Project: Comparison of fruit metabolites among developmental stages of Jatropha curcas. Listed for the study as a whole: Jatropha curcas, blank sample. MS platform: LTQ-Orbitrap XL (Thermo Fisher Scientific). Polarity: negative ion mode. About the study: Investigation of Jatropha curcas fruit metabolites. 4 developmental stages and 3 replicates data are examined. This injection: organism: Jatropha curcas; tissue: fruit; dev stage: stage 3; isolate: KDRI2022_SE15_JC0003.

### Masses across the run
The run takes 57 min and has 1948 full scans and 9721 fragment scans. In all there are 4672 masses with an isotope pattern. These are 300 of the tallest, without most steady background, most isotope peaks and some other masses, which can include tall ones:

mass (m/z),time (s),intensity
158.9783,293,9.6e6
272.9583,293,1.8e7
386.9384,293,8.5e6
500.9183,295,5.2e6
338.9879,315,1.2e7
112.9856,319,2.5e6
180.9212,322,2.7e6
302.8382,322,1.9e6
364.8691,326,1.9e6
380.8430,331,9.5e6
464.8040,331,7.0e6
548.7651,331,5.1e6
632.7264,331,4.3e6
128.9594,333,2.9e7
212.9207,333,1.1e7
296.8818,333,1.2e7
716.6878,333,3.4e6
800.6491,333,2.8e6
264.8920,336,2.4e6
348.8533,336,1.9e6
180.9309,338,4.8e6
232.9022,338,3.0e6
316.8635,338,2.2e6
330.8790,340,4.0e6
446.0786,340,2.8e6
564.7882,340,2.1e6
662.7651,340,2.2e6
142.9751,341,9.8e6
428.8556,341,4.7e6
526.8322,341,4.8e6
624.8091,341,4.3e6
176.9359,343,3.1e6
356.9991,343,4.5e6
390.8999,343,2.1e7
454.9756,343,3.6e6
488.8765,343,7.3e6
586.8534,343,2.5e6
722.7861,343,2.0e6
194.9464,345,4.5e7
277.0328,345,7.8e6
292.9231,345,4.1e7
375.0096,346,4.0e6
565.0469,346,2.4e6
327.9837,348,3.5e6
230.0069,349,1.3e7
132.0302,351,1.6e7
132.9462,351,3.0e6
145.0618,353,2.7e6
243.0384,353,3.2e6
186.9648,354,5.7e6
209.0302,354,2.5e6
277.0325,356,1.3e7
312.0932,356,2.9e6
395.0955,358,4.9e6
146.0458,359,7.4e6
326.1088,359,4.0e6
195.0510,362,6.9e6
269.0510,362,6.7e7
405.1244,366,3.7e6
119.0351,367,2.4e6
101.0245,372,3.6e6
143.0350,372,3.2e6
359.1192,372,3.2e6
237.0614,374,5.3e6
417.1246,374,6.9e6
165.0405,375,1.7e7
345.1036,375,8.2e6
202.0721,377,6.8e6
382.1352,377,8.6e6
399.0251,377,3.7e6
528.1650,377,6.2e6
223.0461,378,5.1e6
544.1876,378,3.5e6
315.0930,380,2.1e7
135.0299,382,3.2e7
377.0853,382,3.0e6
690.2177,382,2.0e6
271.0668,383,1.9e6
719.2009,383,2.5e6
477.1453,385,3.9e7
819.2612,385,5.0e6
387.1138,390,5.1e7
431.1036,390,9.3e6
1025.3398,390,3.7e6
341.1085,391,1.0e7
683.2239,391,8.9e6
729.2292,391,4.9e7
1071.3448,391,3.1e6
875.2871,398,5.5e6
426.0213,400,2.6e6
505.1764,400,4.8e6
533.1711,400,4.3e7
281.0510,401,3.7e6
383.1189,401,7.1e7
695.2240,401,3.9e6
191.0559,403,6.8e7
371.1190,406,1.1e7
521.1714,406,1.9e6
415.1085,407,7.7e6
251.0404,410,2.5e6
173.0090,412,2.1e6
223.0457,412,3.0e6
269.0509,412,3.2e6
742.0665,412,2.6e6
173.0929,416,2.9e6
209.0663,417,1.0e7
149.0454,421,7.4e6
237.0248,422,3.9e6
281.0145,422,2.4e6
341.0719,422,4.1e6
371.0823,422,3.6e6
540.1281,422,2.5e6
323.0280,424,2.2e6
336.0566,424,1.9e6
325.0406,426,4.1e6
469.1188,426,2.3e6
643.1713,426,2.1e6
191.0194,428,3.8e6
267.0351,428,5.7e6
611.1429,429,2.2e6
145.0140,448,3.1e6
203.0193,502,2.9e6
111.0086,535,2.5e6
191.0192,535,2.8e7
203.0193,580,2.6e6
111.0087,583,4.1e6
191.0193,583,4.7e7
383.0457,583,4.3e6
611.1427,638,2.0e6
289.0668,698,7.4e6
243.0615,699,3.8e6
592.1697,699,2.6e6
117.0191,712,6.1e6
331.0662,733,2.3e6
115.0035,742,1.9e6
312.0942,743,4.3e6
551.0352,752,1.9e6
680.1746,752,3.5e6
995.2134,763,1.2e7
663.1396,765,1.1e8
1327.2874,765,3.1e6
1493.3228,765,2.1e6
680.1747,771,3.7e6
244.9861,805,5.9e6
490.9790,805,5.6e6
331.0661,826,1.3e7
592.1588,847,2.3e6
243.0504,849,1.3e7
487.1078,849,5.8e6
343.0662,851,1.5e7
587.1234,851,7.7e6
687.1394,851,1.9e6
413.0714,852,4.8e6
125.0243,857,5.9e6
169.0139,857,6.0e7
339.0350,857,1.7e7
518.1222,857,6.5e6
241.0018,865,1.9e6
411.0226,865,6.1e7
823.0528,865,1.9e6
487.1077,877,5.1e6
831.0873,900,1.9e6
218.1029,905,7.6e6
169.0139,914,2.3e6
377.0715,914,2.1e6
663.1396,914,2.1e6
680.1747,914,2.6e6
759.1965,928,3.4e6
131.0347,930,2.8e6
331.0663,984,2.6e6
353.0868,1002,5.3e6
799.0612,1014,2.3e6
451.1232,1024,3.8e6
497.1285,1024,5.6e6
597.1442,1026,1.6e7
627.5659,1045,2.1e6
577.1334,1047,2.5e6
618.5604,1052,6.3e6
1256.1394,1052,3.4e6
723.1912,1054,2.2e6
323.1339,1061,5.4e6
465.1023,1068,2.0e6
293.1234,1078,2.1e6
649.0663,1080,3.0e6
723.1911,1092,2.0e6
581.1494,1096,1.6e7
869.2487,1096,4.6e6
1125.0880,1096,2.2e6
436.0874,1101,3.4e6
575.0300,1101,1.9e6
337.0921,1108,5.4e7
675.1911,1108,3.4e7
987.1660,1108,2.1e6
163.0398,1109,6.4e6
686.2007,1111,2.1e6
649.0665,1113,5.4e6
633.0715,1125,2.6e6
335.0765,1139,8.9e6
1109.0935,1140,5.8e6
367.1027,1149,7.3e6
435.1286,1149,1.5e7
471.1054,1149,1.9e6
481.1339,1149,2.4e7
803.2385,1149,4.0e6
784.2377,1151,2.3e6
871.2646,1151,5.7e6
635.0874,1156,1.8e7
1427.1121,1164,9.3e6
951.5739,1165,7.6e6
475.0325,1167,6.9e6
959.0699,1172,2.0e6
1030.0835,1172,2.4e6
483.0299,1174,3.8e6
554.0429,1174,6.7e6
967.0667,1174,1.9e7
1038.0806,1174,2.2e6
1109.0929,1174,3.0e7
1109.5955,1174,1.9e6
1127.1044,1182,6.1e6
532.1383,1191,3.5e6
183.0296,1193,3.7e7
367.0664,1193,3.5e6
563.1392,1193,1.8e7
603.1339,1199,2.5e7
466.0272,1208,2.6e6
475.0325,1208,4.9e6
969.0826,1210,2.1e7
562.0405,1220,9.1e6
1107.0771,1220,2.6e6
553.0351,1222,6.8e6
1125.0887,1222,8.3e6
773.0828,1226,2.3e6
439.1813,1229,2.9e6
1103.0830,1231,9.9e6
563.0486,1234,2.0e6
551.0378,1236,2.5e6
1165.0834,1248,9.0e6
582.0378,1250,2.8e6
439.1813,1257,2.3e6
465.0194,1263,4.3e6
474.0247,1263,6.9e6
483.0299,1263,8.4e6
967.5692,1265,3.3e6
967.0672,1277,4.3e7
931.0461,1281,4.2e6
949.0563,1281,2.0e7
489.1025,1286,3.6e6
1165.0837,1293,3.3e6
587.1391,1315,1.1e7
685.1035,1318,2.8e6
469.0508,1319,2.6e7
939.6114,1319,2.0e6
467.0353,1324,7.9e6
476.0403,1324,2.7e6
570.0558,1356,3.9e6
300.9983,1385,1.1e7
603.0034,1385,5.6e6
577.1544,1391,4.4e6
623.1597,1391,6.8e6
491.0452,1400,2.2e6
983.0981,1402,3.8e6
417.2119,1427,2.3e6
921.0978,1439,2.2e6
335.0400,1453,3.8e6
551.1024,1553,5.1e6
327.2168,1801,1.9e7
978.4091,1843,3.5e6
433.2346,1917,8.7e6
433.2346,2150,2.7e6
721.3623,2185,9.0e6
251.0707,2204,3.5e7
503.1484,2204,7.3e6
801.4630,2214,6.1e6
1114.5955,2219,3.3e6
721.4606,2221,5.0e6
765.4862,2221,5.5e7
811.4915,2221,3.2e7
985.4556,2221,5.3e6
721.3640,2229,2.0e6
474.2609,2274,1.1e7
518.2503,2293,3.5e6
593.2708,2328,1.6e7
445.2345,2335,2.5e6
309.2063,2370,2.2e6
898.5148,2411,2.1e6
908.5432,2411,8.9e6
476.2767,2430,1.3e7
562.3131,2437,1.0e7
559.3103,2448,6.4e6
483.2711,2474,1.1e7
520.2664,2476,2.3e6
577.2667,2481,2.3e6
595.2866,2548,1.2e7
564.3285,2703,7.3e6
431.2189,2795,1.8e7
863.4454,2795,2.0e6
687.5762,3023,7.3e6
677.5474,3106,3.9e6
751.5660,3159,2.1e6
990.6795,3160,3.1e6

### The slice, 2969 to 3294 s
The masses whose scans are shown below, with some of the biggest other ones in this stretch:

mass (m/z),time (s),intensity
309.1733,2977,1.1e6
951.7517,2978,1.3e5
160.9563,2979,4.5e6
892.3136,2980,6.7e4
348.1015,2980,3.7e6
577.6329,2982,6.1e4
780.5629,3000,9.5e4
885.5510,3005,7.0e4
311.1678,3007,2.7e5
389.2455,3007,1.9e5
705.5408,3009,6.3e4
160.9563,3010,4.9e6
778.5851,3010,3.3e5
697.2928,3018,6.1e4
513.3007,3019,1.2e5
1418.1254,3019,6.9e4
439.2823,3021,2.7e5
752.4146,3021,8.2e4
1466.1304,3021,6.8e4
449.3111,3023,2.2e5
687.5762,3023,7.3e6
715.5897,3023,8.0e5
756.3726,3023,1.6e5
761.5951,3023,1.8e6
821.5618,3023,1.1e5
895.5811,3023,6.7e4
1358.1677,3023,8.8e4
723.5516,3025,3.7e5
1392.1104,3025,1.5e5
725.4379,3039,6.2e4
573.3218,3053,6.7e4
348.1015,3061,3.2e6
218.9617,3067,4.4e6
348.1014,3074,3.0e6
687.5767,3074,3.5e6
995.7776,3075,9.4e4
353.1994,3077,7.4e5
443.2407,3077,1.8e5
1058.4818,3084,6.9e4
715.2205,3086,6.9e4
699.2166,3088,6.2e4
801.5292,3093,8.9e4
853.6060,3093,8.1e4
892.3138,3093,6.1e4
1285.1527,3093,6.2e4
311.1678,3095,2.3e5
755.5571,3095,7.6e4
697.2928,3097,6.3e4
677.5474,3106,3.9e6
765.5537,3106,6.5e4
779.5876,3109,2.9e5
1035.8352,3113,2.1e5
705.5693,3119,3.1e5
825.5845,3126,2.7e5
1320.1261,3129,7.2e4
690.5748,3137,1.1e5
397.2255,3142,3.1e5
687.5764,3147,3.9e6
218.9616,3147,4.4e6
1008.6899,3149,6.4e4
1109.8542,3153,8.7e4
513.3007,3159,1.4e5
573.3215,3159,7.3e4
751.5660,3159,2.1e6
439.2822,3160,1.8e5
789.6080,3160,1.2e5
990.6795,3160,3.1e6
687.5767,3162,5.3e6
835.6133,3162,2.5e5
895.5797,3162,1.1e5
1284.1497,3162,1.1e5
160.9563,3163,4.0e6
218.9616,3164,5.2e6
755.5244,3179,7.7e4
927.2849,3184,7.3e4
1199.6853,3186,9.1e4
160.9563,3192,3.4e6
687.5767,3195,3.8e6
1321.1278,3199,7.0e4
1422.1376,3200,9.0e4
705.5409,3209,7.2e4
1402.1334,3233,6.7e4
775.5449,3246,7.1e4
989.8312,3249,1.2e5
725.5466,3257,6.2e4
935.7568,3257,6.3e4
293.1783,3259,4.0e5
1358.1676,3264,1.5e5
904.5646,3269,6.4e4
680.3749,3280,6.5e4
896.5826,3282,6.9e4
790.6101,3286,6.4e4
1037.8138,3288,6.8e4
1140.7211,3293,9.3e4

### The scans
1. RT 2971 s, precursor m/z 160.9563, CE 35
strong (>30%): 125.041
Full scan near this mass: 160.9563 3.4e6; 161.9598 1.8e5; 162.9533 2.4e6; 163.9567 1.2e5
Ion formula probably C6H3Cl2O-. May be an in-source fragment. Some main peaks are unassigned, so the spectrum may be mixed.

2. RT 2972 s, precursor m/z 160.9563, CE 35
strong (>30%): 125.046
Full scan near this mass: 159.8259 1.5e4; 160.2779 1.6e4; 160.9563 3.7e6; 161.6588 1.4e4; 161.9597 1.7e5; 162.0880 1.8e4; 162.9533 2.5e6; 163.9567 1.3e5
Ion formula probably C6H3Cl2O-. May be an in-source fragment. Some main peaks are unassigned, so the spectrum may be mixed.

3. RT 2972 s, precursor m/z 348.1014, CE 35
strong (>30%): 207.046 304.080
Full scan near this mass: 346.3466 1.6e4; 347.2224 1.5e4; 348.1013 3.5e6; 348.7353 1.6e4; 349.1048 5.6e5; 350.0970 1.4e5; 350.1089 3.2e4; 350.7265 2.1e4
Tentatively Ampicillin, CC1(C)SC2C(NC(=O)C(N)c3ccccc3)C(=O)N2C1C(=O)O or a related isomer (C16H19N3O4S, [M-H]-). A better scan would help confirm this. Estimated probability 0.56.

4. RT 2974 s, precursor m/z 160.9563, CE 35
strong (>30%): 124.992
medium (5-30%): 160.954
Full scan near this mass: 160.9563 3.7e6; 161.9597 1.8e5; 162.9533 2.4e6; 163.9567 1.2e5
The ion is C6H3Cl2O-. May be an in-source fragment. Some main peaks are unassigned, so the spectrum may be mixed.

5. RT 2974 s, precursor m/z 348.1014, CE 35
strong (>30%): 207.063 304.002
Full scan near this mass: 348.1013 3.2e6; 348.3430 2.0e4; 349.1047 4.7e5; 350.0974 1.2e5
Tentatively Ampicillin, CC1(C)SC2C(NC(=O)C(N)c3ccccc3)C(=O)N2C1C(=O)O or a related isomer (C16H19N3O4S, [M-H]-). A better scan would help confirm this. Estimated probability 0.56.

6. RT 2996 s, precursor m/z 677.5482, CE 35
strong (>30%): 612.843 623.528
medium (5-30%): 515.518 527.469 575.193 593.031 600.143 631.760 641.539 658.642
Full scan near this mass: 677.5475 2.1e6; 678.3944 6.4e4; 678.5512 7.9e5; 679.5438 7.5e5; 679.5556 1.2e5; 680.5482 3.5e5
Reads as inorganic or metal-containing ion. Estimated probability 0.65.

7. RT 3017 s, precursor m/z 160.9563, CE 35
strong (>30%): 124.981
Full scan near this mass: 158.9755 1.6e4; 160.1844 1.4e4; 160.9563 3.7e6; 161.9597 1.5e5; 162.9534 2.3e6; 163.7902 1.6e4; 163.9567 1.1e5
The ion is C6H3Cl2O-. May be an in-source fragment. Estimated probability 0.94.

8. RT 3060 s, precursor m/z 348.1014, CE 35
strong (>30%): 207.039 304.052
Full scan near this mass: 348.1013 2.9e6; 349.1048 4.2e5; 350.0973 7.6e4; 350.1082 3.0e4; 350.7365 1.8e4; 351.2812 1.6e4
Ion formula probably C16H18N3O4S-. A better scan would help confirm this. Some main peaks are unassigned, so the spectrum may be mixed.

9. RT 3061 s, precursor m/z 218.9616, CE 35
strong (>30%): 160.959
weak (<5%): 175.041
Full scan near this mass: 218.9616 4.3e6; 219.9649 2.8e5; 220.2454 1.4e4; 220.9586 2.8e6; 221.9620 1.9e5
The ion is C8H5Cl2O3-. Some main peaks are unassigned, so the spectrum may be mixed.

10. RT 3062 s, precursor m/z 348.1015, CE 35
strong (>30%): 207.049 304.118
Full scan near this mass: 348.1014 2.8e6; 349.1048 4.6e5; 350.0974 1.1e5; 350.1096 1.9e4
[M-H]- of C16H19N3O4S; probably Ampicillin, CC1(C)SC2C(NC(=O)C(N)c3ccccc3)C(=O)N2C1C(=O)O or a near isomer. A better scan would help confirm this. Estimated probability 0.75.
Chance of each structure for C16H19N3O4S [M-H]-: Ampicillin, CC1(C)SC2C(NC(=O)C(N)c3ccccc3)C(=O)N2C1C(=O)O, p=16%; not listed, p=84%
Fragment ions: 207.049 C11H11O2S-

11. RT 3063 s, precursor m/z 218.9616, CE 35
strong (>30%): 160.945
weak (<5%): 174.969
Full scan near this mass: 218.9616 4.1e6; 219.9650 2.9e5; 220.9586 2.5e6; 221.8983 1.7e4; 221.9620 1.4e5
Ion formula probably C8H5Cl2O3-. A better scan would help confirm this. Some main peaks are unassigned, so the spectrum may be mixed.

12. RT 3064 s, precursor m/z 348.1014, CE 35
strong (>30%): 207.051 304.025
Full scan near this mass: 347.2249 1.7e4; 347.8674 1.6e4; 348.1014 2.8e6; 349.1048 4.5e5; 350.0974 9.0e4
Ion formula probably C16H18N3O4S-. A better scan would help confirm this. Some main peaks are unassigned, so the spectrum may be mixed.

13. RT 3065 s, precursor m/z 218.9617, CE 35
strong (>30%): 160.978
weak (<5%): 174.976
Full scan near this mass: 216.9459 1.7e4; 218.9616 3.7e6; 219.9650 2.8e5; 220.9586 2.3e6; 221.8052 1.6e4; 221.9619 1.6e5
Ion formula probably C8H5Cl2O3-. A better scan would help confirm this. Some main peaks are unassigned, so the spectrum may be mixed.

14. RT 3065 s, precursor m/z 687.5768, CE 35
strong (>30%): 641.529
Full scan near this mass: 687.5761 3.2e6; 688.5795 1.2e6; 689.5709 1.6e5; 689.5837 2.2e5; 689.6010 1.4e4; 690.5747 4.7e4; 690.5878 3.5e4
Reads as inorganic or metal-containing ion. A better scan would help confirm this. Estimated probability 0.78.

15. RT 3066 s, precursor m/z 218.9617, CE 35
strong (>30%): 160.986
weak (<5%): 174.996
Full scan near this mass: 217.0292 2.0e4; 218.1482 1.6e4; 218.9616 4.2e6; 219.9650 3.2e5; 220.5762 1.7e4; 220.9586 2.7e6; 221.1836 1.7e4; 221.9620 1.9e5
Ion formula probably C8H5Cl2O3-. A better scan would help confirm this. Some main peaks are unassigned, so the spectrum may be mixed.

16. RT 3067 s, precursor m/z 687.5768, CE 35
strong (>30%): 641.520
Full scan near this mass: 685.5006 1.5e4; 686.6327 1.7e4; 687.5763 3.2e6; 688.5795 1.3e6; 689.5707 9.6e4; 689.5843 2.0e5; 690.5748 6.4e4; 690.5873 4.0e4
Reads as inorganic or metal-containing ion. A better scan would help confirm this. Estimated probability 0.78.

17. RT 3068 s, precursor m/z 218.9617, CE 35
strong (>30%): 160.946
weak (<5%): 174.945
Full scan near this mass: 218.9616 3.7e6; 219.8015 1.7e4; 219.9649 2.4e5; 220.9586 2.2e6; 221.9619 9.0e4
Ion formula probably C8H5Cl2O3-. A better scan would help confirm this. Some main peaks are unassigned, so the spectrum may be mixed.

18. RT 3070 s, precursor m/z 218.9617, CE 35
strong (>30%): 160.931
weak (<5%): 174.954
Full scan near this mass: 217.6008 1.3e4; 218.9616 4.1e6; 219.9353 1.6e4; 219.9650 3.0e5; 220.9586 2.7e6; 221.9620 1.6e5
The ion is C8H5Cl2O3-. A better scan would help confirm this. Some main peaks are unassigned, so the spectrum may be mixed.

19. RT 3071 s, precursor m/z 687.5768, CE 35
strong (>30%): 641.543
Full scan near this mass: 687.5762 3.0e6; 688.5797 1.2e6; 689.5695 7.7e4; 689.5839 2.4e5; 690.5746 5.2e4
Reads as inorganic or metal-containing ion. A better scan would help confirm this. Estimated probability 0.78.

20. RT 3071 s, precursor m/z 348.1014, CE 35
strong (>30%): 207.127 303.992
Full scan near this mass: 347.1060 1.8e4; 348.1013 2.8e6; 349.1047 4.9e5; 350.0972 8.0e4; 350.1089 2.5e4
Ion formula probably C16H18N3O4S-. A better scan would help confirm this.

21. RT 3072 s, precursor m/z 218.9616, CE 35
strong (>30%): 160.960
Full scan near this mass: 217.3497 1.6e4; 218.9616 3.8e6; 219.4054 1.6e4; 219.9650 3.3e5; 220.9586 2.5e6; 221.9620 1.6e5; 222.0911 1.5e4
The ion is C8H5Cl2O3-. A better scan would help confirm this. Some main peaks are unassigned, so the spectrum may be mixed.

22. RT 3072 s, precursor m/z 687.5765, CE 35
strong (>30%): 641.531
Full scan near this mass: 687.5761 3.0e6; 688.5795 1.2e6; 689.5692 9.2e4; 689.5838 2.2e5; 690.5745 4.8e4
Reads as inorganic or metal-containing ion. A better scan would help confirm this. Estimated probability 0.78.

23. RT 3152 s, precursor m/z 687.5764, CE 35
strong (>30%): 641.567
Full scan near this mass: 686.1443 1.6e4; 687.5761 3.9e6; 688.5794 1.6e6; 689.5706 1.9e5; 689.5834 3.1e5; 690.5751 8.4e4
Reads as inorganic or metal-containing ion. A better scan would help confirm this. Estimated probability 0.78.

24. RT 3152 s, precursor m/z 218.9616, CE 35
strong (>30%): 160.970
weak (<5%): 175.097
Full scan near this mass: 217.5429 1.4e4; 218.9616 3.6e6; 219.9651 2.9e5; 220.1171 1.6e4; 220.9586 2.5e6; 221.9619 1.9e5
Ion formula probably C8H5Cl2O3-. Some main peaks are unassigned, so the spectrum may be mixed.

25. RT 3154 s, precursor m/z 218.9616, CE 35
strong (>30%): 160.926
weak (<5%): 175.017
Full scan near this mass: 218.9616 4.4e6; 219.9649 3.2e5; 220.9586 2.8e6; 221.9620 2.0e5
Ion formula probably C8H5Cl2O3-. A better scan would help confirm this. Some main peaks are unassigned, so the spectrum may be mixed.

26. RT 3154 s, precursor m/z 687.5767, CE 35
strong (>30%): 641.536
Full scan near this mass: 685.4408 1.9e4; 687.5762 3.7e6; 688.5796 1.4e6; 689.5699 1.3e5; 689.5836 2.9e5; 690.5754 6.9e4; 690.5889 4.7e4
Reads as inorganic or metal-containing ion. Estimated probability 0.80.

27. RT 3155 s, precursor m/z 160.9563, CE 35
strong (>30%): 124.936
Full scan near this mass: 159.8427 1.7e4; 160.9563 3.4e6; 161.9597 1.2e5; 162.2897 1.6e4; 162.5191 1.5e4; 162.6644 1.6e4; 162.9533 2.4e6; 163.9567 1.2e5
Ion formula probably C6H3Cl2O-. May be an in-source fragment.

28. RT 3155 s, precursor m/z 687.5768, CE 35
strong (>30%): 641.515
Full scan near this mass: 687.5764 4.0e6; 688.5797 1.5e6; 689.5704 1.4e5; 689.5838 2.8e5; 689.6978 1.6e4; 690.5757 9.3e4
Reads as inorganic or metal-containing ion. A better scan would help confirm this. Estimated probability 0.78.

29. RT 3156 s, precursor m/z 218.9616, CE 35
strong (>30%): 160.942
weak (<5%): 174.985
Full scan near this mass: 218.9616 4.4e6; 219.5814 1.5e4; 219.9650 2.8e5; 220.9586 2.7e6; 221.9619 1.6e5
The ion is C8H5Cl2O3-. A better scan would help confirm this. Some main peaks are unassigned, so the spectrum may be mixed.

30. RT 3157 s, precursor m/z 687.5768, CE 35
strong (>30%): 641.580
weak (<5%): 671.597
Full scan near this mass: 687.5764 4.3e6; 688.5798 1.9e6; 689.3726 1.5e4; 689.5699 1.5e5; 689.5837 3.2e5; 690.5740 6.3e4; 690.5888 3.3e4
Reads as inorganic or metal-containing ion. A better scan would help confirm this. Estimated probability 0.78.

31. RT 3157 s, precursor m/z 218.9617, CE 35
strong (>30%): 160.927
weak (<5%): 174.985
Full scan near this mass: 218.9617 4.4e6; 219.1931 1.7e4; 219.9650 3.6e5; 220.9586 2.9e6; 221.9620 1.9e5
The ion is C8H5Cl2O3-. A better scan would help confirm this. Some main peaks are unassigned, so the spectrum may be mixed.

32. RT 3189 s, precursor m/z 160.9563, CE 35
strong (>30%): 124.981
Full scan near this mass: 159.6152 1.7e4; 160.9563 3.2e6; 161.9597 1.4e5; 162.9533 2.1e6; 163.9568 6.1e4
The ion is C6H3Cl2O-. May be an in-source fragment. Estimated probability 0.93.

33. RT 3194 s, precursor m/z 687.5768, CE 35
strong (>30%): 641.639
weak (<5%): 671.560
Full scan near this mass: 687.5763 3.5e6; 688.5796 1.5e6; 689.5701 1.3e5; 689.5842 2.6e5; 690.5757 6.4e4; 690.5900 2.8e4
Reads as inorganic or metal-containing ion. A better scan would help confirm this. Estimated probability 0.78.

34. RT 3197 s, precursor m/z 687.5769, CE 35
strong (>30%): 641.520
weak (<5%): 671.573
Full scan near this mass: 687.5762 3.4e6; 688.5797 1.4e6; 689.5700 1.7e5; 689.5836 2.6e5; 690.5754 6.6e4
Reads as inorganic or metal-containing ion. A better scan would help confirm this. Estimated probability 0.78.

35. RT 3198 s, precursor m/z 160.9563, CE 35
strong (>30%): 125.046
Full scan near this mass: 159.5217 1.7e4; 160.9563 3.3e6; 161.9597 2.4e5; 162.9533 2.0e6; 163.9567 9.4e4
The ion is C6H3Cl2O-. May be an in-source fragment. Some main peaks are unassigned, so the spectrum may be mixed.

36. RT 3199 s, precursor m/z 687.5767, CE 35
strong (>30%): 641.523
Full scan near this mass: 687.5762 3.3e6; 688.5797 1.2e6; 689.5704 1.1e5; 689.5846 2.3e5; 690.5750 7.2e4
Reads as inorganic or metal-containing ion. A better scan would help confirm this. Estimated probability 0.78.

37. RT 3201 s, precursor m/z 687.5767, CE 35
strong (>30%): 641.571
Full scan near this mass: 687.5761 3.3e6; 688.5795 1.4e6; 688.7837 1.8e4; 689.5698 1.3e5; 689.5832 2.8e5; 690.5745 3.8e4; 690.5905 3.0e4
Reads as inorganic or metal-containing ion. A better scan would help confirm this. Estimated probability 0.78.

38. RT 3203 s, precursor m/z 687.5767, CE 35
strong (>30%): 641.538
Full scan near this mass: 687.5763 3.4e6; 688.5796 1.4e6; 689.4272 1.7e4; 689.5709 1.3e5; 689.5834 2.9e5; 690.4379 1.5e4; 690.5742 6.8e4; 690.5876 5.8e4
Reads as inorganic or metal-containing ion. A better scan would help confirm this. Estimated probability 0.78.

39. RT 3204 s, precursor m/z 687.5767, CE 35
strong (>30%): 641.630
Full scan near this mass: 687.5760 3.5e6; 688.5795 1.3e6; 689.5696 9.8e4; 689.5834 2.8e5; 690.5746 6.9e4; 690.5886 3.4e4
Reads as inorganic or metal-containing ion. A better scan would help confirm this. Estimated probability 0.78.

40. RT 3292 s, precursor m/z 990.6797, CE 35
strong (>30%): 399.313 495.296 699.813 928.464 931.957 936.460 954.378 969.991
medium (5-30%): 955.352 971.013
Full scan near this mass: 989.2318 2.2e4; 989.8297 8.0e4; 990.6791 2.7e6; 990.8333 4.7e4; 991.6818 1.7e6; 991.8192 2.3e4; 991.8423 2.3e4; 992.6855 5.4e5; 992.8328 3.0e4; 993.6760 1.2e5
Ion formula probably C56H97NO11P-. A better scan would help confirm this. Some main peaks are unassigned, so the spectrum may be mixed.

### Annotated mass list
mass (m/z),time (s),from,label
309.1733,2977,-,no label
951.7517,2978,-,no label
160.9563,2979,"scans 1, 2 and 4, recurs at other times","tentatively C6H3Cl2O- (the spectrum may be mixed) (perhaps background, or a peak's tail)"
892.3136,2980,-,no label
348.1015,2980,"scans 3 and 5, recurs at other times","tentatively Ampicillin or an isomer, C16H19N3O4S [M-H]- (perhaps background, or a peak's tail)"
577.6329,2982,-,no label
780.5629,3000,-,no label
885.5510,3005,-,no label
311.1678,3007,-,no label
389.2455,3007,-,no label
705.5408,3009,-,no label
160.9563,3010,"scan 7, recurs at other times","probably C6H3Cl2O- (perhaps background, or a peak's tail)"
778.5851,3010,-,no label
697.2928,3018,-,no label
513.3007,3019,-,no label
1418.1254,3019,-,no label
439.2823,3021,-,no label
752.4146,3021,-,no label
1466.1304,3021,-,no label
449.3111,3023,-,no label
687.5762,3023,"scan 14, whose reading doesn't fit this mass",no label
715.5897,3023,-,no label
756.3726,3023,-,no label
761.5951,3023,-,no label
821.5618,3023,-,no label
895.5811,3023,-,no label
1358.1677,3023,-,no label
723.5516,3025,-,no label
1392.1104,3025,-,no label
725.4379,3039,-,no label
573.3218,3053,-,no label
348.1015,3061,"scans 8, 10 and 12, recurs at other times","likely Ampicillin or an isomer, C16H19N3O4S [M-H]- (perhaps background, or a peak's tail)"
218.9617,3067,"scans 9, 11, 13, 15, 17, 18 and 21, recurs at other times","probably C8H5Cl2O3- (the spectrum may be mixed) (perhaps background, or a peak's tail)"
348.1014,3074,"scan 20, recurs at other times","tentatively C16H18N3O4S- (perhaps background, or a peak's tail)"
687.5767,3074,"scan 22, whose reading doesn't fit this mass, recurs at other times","no label (perhaps background, or a peak's tail)"
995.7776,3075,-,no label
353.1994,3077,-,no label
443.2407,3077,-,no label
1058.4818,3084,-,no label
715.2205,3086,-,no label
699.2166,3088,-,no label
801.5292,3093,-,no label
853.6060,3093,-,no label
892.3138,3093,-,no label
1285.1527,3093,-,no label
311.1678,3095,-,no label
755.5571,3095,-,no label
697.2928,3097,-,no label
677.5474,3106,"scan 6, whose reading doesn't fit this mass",no label
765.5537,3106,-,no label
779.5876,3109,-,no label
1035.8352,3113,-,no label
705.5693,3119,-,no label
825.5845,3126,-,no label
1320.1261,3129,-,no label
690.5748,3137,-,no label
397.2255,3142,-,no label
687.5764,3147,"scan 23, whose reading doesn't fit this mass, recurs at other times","no label (perhaps background, or a peak's tail)"
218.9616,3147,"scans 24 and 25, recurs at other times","tentatively C8H5Cl2O3- (the spectrum may be mixed) (perhaps background, or a peak's tail)"
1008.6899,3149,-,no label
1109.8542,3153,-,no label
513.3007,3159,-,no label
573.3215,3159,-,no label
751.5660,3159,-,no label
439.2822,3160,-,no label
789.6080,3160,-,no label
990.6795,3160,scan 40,tentatively C56H97NO11P- (the spectrum may be mixed)
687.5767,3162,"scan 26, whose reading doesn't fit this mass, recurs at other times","no label (perhaps background, or a peak's tail)"
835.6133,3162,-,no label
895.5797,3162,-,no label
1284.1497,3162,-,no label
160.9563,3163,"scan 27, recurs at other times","tentatively C6H3Cl2O- (perhaps background, or a peak's tail)"
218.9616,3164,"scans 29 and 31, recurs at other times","probably C8H5Cl2O3- (the spectrum may be mixed) (perhaps background, or a peak's tail)"
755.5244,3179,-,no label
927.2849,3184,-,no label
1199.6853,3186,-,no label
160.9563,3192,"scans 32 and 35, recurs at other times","probably C6H3Cl2O- (perhaps background, or a peak's tail)"
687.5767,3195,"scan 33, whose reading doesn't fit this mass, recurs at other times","no label (perhaps background, or a peak's tail)"
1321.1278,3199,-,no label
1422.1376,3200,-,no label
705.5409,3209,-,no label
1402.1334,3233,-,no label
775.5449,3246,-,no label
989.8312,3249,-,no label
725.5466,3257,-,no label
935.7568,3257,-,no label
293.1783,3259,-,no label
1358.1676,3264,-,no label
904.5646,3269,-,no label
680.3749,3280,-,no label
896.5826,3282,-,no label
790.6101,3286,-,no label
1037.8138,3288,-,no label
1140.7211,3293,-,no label